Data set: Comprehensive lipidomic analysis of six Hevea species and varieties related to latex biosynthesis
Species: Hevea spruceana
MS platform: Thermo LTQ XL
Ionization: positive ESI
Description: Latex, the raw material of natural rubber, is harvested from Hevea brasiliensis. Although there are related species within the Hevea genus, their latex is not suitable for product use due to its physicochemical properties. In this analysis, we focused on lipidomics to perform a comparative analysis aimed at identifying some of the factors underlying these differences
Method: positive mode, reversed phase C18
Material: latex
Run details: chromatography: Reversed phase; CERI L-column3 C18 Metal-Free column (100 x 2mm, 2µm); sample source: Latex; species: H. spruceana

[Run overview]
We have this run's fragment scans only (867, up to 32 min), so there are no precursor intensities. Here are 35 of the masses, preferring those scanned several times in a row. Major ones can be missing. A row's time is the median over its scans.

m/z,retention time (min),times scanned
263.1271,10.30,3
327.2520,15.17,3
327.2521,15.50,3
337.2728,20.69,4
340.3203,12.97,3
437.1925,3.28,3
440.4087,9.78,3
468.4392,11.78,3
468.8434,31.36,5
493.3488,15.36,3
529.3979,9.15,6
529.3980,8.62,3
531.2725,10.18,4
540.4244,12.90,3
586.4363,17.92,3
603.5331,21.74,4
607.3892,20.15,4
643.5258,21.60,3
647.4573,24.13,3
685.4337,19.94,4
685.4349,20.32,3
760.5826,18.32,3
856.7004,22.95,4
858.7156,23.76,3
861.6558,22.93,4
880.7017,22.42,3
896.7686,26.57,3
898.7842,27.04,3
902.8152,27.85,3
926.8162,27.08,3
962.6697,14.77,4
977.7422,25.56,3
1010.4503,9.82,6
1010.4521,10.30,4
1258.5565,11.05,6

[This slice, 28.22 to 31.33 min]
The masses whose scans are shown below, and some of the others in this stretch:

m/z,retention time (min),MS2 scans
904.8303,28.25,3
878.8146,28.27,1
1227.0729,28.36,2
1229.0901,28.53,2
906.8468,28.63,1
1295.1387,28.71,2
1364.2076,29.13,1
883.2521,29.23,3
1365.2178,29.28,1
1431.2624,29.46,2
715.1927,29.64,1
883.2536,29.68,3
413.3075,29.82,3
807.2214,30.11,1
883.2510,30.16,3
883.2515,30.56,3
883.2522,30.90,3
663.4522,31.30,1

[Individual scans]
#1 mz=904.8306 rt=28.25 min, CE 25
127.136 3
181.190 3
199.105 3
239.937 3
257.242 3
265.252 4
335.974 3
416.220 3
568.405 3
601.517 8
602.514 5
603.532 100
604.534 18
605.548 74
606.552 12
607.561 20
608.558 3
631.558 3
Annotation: Lipid: TG 54:2 (C57H106O6, [M+NH4]+). Sum composition; the individual chains are not resolved.
Peaks:
  607.561 = C39H75O4+
  605.548 = C39H73O4+
  603.532 = C39H71O4+

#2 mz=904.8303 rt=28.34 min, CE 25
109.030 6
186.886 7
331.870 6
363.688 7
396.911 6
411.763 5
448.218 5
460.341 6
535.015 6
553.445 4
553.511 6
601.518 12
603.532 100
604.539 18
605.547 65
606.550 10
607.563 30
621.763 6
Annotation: Lipid: TG 54:2 (C57H106O6, [M+NH4]+).
Peaks:
  607.563 = C39H75O4+
  605.547 = C39H73O4+
  603.532 = C39H71O4+

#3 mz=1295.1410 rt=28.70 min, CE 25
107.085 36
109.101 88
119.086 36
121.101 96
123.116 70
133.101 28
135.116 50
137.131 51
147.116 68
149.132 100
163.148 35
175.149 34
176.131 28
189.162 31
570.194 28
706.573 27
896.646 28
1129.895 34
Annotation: No formula scored well. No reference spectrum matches.

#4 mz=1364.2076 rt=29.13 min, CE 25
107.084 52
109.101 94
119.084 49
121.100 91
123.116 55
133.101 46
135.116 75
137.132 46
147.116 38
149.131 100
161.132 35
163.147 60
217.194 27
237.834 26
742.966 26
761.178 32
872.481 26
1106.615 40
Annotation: No formula scored well. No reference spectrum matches.

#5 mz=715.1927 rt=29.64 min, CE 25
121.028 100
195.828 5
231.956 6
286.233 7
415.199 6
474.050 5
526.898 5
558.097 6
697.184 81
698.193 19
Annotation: Formula candidates: C28H40KN2O17+, score 0.23. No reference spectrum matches.

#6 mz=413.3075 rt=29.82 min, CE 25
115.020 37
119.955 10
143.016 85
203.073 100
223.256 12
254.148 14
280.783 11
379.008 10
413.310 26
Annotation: Tentative composition C24H45O3S+. May be an in-source fragment.
Peaks:
  413.310 = C24H45O3S+ (precursor)
  203.073 = C9H15O3S+
  143.016 = C6H7O2S+
  115.020 = C5H7OS+

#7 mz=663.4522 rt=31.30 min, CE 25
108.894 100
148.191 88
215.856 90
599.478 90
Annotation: The ion is C42H64O4P+. This scan alone may not settle the call. Some main peaks are unassigned, so the spectrum may be mixed.

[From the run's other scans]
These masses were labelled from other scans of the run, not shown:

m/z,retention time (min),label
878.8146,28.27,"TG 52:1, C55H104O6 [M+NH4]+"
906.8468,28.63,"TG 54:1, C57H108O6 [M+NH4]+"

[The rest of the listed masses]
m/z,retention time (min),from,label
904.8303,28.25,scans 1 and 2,"TG 54:2, C57H106O6 [M+NH4]+"
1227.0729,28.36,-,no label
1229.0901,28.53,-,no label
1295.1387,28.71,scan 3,no label
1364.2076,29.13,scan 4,no label
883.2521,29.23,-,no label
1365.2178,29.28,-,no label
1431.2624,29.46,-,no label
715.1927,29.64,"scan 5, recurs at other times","no label (perhaps background, or a peak's tail)"
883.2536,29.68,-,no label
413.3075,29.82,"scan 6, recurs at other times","tentatively C24H45O3S+ (perhaps background, or a peak's tail)"
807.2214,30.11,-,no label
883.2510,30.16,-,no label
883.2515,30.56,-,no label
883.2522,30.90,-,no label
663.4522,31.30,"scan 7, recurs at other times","probably C42H64O4P+ (the spectrum may be mixed) (perhaps background, or a peak's tail)"